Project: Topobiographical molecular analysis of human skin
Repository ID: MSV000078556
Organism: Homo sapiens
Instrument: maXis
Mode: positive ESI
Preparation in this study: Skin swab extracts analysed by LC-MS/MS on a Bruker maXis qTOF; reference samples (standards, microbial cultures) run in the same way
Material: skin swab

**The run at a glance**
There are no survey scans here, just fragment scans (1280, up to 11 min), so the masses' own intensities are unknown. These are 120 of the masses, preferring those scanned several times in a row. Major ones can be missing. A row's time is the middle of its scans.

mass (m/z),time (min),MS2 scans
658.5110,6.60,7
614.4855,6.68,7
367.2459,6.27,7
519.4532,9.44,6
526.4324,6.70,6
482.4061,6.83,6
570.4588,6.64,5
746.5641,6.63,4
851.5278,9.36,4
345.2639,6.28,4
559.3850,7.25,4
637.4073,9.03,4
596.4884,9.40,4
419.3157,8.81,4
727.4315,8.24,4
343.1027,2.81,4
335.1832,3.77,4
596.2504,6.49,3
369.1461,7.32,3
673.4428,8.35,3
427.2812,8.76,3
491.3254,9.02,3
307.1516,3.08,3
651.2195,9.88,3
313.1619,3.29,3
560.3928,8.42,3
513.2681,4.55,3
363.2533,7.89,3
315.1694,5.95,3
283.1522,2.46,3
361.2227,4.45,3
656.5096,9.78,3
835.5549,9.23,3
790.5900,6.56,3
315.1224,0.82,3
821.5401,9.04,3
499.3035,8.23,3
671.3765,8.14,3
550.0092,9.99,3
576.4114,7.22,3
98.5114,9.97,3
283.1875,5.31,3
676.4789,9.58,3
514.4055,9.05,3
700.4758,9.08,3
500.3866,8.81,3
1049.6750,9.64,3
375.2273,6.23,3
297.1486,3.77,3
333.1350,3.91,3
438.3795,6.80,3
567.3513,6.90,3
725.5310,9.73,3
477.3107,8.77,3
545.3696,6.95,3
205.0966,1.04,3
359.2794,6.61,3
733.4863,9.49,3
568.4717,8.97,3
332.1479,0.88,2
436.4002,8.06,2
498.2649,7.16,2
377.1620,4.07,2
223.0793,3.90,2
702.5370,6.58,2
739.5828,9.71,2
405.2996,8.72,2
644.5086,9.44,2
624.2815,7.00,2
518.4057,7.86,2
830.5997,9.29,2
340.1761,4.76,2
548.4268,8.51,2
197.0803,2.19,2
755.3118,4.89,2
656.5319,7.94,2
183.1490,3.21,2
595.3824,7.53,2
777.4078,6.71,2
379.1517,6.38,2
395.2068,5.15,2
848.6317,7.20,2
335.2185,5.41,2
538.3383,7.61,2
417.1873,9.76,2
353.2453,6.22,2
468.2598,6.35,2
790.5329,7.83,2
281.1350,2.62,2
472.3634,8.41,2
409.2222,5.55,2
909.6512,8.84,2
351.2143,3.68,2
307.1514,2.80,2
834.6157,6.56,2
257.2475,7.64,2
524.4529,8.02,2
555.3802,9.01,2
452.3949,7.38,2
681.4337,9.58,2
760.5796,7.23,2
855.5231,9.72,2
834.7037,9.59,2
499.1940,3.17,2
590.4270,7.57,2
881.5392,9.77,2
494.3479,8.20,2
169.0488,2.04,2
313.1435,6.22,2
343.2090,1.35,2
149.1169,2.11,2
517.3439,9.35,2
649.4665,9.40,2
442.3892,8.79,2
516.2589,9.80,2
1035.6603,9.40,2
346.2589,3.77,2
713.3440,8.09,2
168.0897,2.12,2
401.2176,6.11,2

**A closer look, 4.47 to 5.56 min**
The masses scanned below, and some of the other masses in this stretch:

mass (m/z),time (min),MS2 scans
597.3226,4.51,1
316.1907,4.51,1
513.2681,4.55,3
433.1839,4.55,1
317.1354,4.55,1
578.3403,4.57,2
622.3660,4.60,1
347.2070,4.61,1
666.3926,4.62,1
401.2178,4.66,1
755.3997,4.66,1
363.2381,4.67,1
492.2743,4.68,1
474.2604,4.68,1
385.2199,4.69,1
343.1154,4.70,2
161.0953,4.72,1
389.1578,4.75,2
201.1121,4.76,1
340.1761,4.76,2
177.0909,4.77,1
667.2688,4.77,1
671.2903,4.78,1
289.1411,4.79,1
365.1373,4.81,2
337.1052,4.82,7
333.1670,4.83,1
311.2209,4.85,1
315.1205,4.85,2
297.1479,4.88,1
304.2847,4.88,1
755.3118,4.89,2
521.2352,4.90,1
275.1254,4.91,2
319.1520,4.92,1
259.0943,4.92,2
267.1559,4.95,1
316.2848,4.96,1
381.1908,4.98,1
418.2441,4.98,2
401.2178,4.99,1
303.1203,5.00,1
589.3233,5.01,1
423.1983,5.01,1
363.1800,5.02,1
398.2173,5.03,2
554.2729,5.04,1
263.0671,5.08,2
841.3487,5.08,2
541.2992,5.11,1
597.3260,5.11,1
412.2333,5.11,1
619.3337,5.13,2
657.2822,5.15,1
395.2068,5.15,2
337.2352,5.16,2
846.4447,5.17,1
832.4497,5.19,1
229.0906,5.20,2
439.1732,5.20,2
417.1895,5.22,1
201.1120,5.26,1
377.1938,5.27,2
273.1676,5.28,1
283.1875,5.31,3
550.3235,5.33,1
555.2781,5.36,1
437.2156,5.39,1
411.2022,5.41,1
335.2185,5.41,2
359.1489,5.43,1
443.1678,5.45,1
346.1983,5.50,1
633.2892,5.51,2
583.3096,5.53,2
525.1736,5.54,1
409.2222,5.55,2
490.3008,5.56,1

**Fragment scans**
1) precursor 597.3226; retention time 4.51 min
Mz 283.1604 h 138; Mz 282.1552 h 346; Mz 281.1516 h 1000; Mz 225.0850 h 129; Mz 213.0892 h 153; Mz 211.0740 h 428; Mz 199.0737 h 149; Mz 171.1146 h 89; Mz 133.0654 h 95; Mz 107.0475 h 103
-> Composition C38H45O6+; not identified further.
Fragment ions:
- m/z 107.0475 C7H7O+
- m/z 133.0654 C9H9O+
- m/z 171.1146 C13H15+
- m/z 199.0737 C13H11O2+
- m/z 211.0740 C14H11O2+
- m/z 213.0892 C14H13O2+
- m/z 281.1516 C19H21O2+

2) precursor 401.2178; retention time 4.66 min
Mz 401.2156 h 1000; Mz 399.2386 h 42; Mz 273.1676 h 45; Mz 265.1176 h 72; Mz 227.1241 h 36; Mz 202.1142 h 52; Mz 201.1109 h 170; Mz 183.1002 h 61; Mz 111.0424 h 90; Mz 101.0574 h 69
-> Ion formula probably C20H33O8+.

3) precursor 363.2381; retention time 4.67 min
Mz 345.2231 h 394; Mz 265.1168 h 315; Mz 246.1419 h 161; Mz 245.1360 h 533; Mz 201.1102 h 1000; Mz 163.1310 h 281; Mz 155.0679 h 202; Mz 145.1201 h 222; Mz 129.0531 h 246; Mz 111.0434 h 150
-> Ion C18H35O7+, likely [M+H]+ of C18H34O7; structure open.
Fragment ions:
- m/z 111.0434 C6H7O2+
- m/z 129.0531 C6H9O3+
- m/z 145.1201 C8H17O2+
- m/z 155.0679 C8H11O3+
- m/z 163.1310 C8H19O3+
- m/z 201.1102 C10H17O4+ (C8H18O3 lost)
- m/z 245.1360 C12H21O5+ (C6H14O2 lost)
- m/z 345.2231 C18H33O6+ (H2O lost)

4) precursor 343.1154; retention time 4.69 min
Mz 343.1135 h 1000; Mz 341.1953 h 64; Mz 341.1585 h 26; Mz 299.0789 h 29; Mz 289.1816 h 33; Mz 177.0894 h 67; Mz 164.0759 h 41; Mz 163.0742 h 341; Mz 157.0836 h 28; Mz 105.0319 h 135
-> Ion formula probably C19H19O6+. This scan alone may not settle the call.
Fragment ions:
- m/z 105.0319 C7H5O+
- m/z 157.0836 C8H13O3+ (C11H6O3 lost)
- m/z 163.0742 C10H11O2+ (C9H8O4 lost)
- m/z 177.0894 C11H13O2+ (C8H6O4 lost)
- m/z 343.1135 precursor

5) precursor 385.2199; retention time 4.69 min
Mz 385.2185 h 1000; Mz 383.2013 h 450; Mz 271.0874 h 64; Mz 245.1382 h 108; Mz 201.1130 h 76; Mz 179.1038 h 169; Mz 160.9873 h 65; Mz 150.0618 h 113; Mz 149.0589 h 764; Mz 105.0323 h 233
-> Appears at about the same time as scan 3, and the two masses fit one molecule, C18H34O7, as [M+H]+ there and [M+Na]+ here. So this ion is probably C18H34NaO7+.
Fragment ions:
- m/z 149.0589 C9H9O2+
- m/z 201.1130 C10H17O4+ (C8H17NaO3 lost)
- m/z 245.1382 C12H21O5+ (C6H13NaO2 lost)
- m/z 385.2185 precursor

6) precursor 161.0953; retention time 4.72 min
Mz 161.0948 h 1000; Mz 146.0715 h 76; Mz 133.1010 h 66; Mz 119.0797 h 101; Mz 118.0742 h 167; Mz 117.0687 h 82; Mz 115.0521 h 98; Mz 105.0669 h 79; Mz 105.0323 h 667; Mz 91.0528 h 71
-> Composition C11H13O+; not identified further.
Fragment ions:
- m/z 91.0528 C7H7+ (C4H6O lost)
- m/z 105.0323 C7H5O+ (C4H8 lost)
- m/z 115.0521 C9H7+ (C2H6O lost)
- m/z 117.0687 C9H9+ (C2H4O lost)
- m/z 133.1010 C10H13+ (CO lost)
- m/z 161.0948 precursor

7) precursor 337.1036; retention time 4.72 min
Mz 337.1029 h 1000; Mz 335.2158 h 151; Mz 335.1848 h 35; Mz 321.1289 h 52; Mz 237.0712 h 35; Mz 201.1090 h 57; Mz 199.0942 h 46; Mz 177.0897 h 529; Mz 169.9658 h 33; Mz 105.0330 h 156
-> Ion formula probably C18H18NaO5+.
Fragment ions:
- m/z 105.0330 C7H5O+
- m/z 237.0712 C10H14NaO5+ (C8H4 lost)
- m/z 337.1029 precursor
Possible structures for C18H18O5 [M+Na]+ (probability):
- 4-(4-butoxybenzoyl)oxybenzoic acid, CCCCOc1ccc(C(=O)Oc2ccc(C(=O)O)cc2)cc1 (in silico), p=10%
- other, p=90%

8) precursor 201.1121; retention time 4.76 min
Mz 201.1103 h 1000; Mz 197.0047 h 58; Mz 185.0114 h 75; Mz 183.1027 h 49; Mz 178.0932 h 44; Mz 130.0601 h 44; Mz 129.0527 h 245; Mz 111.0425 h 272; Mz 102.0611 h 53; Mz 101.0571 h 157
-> Ion formula probably C10H17O4+.

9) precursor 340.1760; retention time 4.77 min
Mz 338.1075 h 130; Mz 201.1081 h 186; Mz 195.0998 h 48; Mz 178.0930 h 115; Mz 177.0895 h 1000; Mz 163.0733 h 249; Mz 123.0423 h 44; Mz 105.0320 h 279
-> Ion C17H26NO6+, likely [M+NH4]+ of C17H22O6; structure open.
Fragment ions:
- m/z 105.0320 C7H5O+
- m/z 123.0423 C7H7O2+
- m/z 163.0733 C10H11O2+ (C7H15NO4 lost)
- m/z 177.0895 C11H13O2+ (C6H13NO4 lost)
- m/z 195.0998 C11H15O3+ (C6H11NO3 lost)

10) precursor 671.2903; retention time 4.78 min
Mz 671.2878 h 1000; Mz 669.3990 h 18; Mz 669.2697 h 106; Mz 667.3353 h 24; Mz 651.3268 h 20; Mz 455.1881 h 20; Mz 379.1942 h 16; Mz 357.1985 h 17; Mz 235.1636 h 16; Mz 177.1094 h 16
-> Ion formula probably C30H48NaO15+. This ion alone may not settle the call.

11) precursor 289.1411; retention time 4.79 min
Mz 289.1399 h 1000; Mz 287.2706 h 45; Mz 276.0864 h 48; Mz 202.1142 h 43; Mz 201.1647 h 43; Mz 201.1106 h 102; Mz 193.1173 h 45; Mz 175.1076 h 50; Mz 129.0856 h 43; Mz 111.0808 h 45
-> Ion formula probably C15H22NaO4+. This ion alone may not settle the call.

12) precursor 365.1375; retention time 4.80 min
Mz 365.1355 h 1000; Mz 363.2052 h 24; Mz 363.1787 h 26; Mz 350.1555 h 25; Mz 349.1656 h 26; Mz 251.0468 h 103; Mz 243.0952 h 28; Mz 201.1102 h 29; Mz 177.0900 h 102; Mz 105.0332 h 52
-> Composition C20H22NaO5+; not identified further. This ion alone may not settle the call.

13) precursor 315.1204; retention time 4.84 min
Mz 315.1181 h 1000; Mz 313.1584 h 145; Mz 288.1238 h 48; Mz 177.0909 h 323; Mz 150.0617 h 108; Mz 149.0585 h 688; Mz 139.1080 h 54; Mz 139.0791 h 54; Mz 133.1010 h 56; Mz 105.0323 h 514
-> Likely Diethylene glycol dibenzoate, O=C(OCCOCCOC(=O)c1ccccc1)c1ccccc1 (C18H18O5, [M+H]+). Class: Benzene and substituted derivatives.
Fragment ions:
- m/z 105.0323 C7H5O+ benzoyl
- m/z 133.1010 C10H13+ (C8H6O5 lost)
- m/z 149.0585 C9H9O2+ (piece *CCOC(=O)c1ccccc1)
- m/z 177.0909 C11H13O2+ (C7H6O3 lost)
- m/z 315.1181 precursor
Possible structures for C18H18O5 [M+H]+ (probability):
- Diethylene glycol dibenzoate, O=C(OCCOCCOC(=O)c1ccccc1)c1ccccc1, p=81%
- other, p=19%

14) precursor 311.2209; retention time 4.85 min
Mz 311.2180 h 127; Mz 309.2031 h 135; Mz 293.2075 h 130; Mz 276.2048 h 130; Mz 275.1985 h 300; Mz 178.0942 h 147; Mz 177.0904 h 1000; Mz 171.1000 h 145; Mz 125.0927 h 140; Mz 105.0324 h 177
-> Ion formula probably C18H31O4+. This scan alone may not settle the call. Some main peaks are unassigned, so the spectrum may be mixed.

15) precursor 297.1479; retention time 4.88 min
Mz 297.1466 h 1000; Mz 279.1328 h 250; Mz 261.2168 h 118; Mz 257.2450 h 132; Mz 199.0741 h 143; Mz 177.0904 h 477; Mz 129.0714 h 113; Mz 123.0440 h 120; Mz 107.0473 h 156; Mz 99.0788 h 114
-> Ion formula probably C19H21O3+.
Fragment ions:
- m/z 99.0788 C6H11O+ (C13H10O2 lost)
- m/z 107.0473 C7H7O+ (C12H14O2 lost)
- m/z 123.0440 C7H7O2+ (C12H14O lost)
- m/z 177.0904 C11H13O2+ (C8H8O lost)
- m/z 199.0741 C13H11O2+ (C6H10O lost)
- m/z 297.1466 precursor

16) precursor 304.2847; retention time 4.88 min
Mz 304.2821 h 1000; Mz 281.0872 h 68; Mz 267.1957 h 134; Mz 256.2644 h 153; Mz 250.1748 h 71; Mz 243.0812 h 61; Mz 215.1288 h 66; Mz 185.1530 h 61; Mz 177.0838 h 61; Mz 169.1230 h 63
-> Ion formula probably C17H38NO3+.

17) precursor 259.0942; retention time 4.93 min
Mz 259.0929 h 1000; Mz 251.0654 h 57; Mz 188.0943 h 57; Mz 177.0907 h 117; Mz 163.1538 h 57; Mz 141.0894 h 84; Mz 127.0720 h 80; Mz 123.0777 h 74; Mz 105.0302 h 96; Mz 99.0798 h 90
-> Composition C13H16NaO4+; not identified further. This ion alone may not settle the call.

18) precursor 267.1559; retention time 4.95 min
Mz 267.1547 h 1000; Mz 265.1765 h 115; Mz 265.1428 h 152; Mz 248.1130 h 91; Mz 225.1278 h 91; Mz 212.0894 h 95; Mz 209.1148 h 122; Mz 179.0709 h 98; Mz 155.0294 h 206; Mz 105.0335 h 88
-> Ion formula probably C15H23O4+. This scan alone may not settle the call.

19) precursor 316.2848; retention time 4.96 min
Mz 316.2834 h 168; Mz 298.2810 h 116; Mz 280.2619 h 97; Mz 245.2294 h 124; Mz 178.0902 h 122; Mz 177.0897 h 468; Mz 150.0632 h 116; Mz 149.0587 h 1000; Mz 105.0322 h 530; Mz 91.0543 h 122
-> Ion formula probably C18H38NO3+. This scan alone may not settle the call.

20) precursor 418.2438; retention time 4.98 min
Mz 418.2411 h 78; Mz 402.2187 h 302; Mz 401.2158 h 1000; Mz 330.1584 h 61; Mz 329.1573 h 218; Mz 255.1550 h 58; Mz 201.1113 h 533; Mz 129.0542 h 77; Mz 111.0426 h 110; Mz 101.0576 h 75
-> Composition C20H36NO8+; not identified further.
Fragment ions:
- m/z 101.0576 C5H9O2+
- m/z 111.0426 C6H7O2+
- m/z 129.0542 C6H9O3+
- m/z 201.1113 C10H17O4+
- m/z 255.1550 C14H23O4+ (C6H13NO4 lost)
- m/z 329.1573 C16H25O7+ (C4H11NO lost)
- m/z 401.2158 C20H33O8+ (NH3 lost)
- m/z 418.2411 precursor

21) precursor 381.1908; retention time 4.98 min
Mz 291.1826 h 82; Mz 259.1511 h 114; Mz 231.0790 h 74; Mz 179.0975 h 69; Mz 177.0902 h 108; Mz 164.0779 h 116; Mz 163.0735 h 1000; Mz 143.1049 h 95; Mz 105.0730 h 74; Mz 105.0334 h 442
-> Ion formula probably C20H29O7+. This ion alone may not settle the call.
Fragment ions:
- m/z 105.0334 C7H5O+
- m/z 143.1049 C8H15O2+
- m/z 163.0735 C10H11O2+
- m/z 177.0902 C11H13O2+
- m/z 259.1511 C13H23O5+ (C7H6O2 lost)

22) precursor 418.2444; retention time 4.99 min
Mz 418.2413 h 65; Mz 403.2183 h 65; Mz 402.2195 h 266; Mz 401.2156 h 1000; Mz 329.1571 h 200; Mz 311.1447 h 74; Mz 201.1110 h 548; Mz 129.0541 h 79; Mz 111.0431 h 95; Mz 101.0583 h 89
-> Composition C20H36NO8+; not identified further.
Fragment ions:
- m/z 101.0583 C5H9O2+
- m/z 111.0431 C6H7O2+
- m/z 129.0541 C6H9O3+
- m/z 201.1110 C10H17O4+
- m/z 329.1571 C16H25O7+ (C4H11NO lost)
- m/z 401.2156 C20H33O8+ (NH3 lost)
- m/z 418.2413 precursor

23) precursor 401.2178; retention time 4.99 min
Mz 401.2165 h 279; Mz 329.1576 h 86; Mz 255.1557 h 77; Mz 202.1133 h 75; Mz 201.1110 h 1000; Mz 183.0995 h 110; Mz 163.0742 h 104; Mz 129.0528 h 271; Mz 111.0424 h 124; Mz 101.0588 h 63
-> Ion formula probably C20H33O8+. This scan alone may not settle the call.
Fragment ions:
- m/z 101.0588 C5H9O2+
- m/z 111.0424 C6H7O2+
- m/z 129.0528 C6H9O3+
- m/z 163.0742 C10H11O2+
- m/z 183.0995 C10H15O3+
- m/z 201.1110 C10H17O4+
- m/z 255.1557 C14H23O4+ (C6H10O4 lost)
- m/z 329.1576 C16H25O7+ (C4H8O lost)
- m/z 401.2165 precursor

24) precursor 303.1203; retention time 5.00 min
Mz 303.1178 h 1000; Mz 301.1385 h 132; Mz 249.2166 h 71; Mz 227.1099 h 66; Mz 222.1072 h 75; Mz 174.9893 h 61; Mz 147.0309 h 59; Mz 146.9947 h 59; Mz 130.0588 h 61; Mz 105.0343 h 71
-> Ion formula probably C15H20NaO5+. This ion alone may not settle the call.

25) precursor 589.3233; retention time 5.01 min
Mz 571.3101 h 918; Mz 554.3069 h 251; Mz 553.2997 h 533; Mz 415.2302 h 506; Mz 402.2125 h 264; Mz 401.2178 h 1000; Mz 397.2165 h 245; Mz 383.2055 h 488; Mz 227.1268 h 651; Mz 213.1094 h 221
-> Ion formula probably C29H49O12+.
Fragment ions:
- m/z 213.1094 C11H17O4+
- m/z 227.1268 C12H19O4+
- m/z 383.2055 C20H31O7+
- m/z 397.2165 C21H33O7+ (C8H16O5 lost)
- m/z 401.2178 C20H33O8+ (C9H16O4 lost)
- m/z 415.2302 C21H35O8+ (C8H14O4 lost)
- m/z 553.2997 C29H45O10+ (2 H2O lost)
- m/z 571.3101 C29H47O11+ (H2O lost)

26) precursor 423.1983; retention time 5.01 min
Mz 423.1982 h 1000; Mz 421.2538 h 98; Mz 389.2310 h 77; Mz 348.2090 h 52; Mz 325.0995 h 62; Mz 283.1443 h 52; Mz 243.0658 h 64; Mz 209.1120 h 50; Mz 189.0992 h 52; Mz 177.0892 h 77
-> Ion formula probably C20H32NaO8+. This ion alone may not settle the call.

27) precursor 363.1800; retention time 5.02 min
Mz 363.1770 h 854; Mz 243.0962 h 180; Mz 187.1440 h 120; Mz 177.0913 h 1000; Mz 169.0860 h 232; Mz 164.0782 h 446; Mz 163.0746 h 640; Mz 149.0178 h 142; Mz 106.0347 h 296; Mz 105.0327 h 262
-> Ion formula probably C20H27O6+.
Fragment ions:
- m/z 105.0327 C7H5O+
- m/z 163.0746 C10H11O2+
- m/z 169.0860 C9H13O3+ (C11H14O3 lost)
- m/z 177.0913 C11H13O2+ (C9H14O4 lost)
- m/z 363.1770 precursor

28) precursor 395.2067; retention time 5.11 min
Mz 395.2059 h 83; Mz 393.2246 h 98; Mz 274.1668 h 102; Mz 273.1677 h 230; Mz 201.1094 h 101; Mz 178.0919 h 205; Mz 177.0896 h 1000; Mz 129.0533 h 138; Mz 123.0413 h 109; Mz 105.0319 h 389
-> Ion formula probably C21H31O7+.
Fragment ions:
- m/z 105.0319 C7H5O+
- m/z 129.0533 C6H9O3+
- m/z 177.0896 C11H13O2+
- m/z 201.1094 C10H17O4+ (C11H14O3 lost)
- m/z 273.1677 C14H25O5+ (C7H6O2 lost)
- m/z 395.2059 precursor

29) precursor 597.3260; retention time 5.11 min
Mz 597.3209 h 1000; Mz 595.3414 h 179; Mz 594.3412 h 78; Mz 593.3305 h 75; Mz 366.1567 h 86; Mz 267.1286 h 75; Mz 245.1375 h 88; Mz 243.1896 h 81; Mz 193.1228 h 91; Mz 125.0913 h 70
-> Composition C29H50NaO11+; not identified further. This ion alone may not settle the call.

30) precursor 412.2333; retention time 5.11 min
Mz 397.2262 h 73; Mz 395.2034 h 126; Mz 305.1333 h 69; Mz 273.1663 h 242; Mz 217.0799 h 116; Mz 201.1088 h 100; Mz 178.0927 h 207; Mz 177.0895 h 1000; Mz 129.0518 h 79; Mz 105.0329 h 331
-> Ion C21H34NO7+, likely [M+NH4]+ of C21H30O7; structure open. This scan alone may not settle the call.
Fragment ions:
- m/z 105.0329 C7H5O+
- m/z 177.0895 C11H13O2+
- m/z 201.1088 C10H17O4+
- m/z 273.1663 C14H25O5+ (C7H9NO2 lost)
- m/z 395.2034 C21H31O7+ (NH3 lost)

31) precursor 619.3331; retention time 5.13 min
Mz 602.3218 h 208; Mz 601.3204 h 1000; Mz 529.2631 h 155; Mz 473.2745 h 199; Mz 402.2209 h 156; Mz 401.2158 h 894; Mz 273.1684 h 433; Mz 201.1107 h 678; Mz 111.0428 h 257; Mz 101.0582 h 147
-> Ion C30H51O13+, likely [M+H]+ of C30H50O13; structure open.
Fragment ions:
- m/z 101.0582 C5H9O2+
- m/z 111.0428 C6H7O2+
- m/z 201.1107 C10H17O4+
- m/z 273.1684 C14H25O5+
- m/z 401.2158 C20H33O8+
- m/z 473.2745 C24H41O9+ (C6H10O4 lost)
- m/z 529.2631 C26H41O11+ (C4H10O2 lost)
- m/z 601.3204 C30H49O12+ (H2O lost)

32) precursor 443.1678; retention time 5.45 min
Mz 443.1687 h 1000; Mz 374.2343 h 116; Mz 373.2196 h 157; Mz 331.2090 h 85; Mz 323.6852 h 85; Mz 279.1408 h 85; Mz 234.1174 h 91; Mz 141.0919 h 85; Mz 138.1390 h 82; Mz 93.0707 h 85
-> Ion formula probably C22H28NaO8+.

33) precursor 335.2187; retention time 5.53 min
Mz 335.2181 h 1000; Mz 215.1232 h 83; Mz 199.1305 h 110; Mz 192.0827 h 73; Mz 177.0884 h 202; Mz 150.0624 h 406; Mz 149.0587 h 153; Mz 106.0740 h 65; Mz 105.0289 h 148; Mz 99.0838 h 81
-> Composition C18H32NaO4+; not identified further. This ion alone may not settle the call.
Fragment ions:
- m/z 105.0289 C5H6NaO+
- m/z 149.0587 C9H9O2+
- m/z 215.1232 C9H20NaO4+ (C9H12 lost)
- m/z 335.2181 precursor

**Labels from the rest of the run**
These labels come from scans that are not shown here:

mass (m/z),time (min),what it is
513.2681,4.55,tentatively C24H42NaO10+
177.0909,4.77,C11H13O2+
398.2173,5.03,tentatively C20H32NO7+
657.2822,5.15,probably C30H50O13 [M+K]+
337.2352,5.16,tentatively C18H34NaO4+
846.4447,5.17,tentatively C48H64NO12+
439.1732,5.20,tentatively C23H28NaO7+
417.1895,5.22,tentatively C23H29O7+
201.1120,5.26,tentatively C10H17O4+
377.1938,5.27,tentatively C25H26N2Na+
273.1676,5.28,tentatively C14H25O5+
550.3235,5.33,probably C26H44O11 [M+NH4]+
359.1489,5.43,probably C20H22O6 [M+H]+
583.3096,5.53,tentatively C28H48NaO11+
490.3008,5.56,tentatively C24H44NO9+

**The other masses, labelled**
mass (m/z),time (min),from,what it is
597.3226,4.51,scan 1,C38H45O6+
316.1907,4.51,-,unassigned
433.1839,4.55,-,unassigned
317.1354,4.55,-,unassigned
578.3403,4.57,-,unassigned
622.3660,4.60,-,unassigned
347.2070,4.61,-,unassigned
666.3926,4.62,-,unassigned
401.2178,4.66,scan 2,tentatively C20H33O8+
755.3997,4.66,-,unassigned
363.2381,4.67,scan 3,probably C18H34O7 [M+H]+
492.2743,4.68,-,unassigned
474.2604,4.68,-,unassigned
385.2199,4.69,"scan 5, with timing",probably [M+Na]+ of the molecule that gives 363.2381 (C18H34O7)
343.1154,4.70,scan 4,tentatively C19H19O6+
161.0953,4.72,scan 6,C11H13O+
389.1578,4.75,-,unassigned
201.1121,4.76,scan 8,tentatively C10H17O4+
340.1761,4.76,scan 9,probably C17H22O6 [M+NH4]+
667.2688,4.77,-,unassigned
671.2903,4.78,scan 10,tentatively C30H48NaO15+
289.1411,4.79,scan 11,tentatively C15H22NaO4+
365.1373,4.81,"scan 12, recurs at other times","probably C20H22NaO5+ (perhaps background, or a peak's tail)"
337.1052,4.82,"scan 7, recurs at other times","tentatively C18H18NaO5+ (perhaps background, or a peak's tail)"
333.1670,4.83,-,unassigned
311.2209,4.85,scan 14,tentatively C18H31O4+ (the spectrum may be mixed)
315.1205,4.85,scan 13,"likely Diethylene glycol dibenzoate, C18H18O5 [M+H]+, usually a lab contaminant"
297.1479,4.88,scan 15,tentatively C19H21O3+
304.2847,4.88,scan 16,tentatively C17H38NO3+
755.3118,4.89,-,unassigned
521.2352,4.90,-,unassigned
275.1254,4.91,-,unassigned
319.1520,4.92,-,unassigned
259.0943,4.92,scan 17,probably C13H16NaO4+
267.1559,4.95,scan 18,tentatively C15H23O4+
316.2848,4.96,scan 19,tentatively C18H38NO3+
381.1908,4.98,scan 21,tentatively C20H29O7+
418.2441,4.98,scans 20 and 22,C20H36NO8+
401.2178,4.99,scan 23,tentatively C20H33O8+
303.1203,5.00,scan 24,tentatively C15H20NaO5+
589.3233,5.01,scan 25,tentatively C29H49O12+
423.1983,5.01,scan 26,tentatively C20H32NaO8+
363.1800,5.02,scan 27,tentatively C20H27O6+
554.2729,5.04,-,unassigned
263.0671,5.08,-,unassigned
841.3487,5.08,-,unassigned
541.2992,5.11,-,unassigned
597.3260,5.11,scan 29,probably C29H50NaO11+
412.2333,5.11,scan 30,probably C21H30O7 [M+NH4]+
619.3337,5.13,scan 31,probably C30H50O13 [M+H]+
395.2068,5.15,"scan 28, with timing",probably [M+H]+ of the molecule that gives 412.2333 (C21H30O7)
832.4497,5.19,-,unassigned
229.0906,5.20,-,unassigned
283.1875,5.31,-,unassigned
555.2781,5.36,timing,probably [M+Na]+ of the molecule that gives 550.3235 (C26H44O11)
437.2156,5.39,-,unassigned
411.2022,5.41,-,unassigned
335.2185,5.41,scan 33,probably C18H32NaO4+
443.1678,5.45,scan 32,tentatively C22H28NaO8+
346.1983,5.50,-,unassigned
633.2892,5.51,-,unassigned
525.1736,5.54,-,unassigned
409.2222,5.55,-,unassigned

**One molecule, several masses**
- At 4.67 min, 2 masses probably come from one molecule, C18H34O7: 363.2381 [M+H]+ and 385.2199 [M+Na]+.
- At 5.11 min, 2 masses probably come from one molecule, C21H30O7: 412.2333 [M+NH4]+ and 395.2068 [M+H]+.
- At 5.33 min, 2 masses probably come from one molecule, C26H44O11: 550.3235 [M+NH4]+ and 555.2781 [M+Na]+.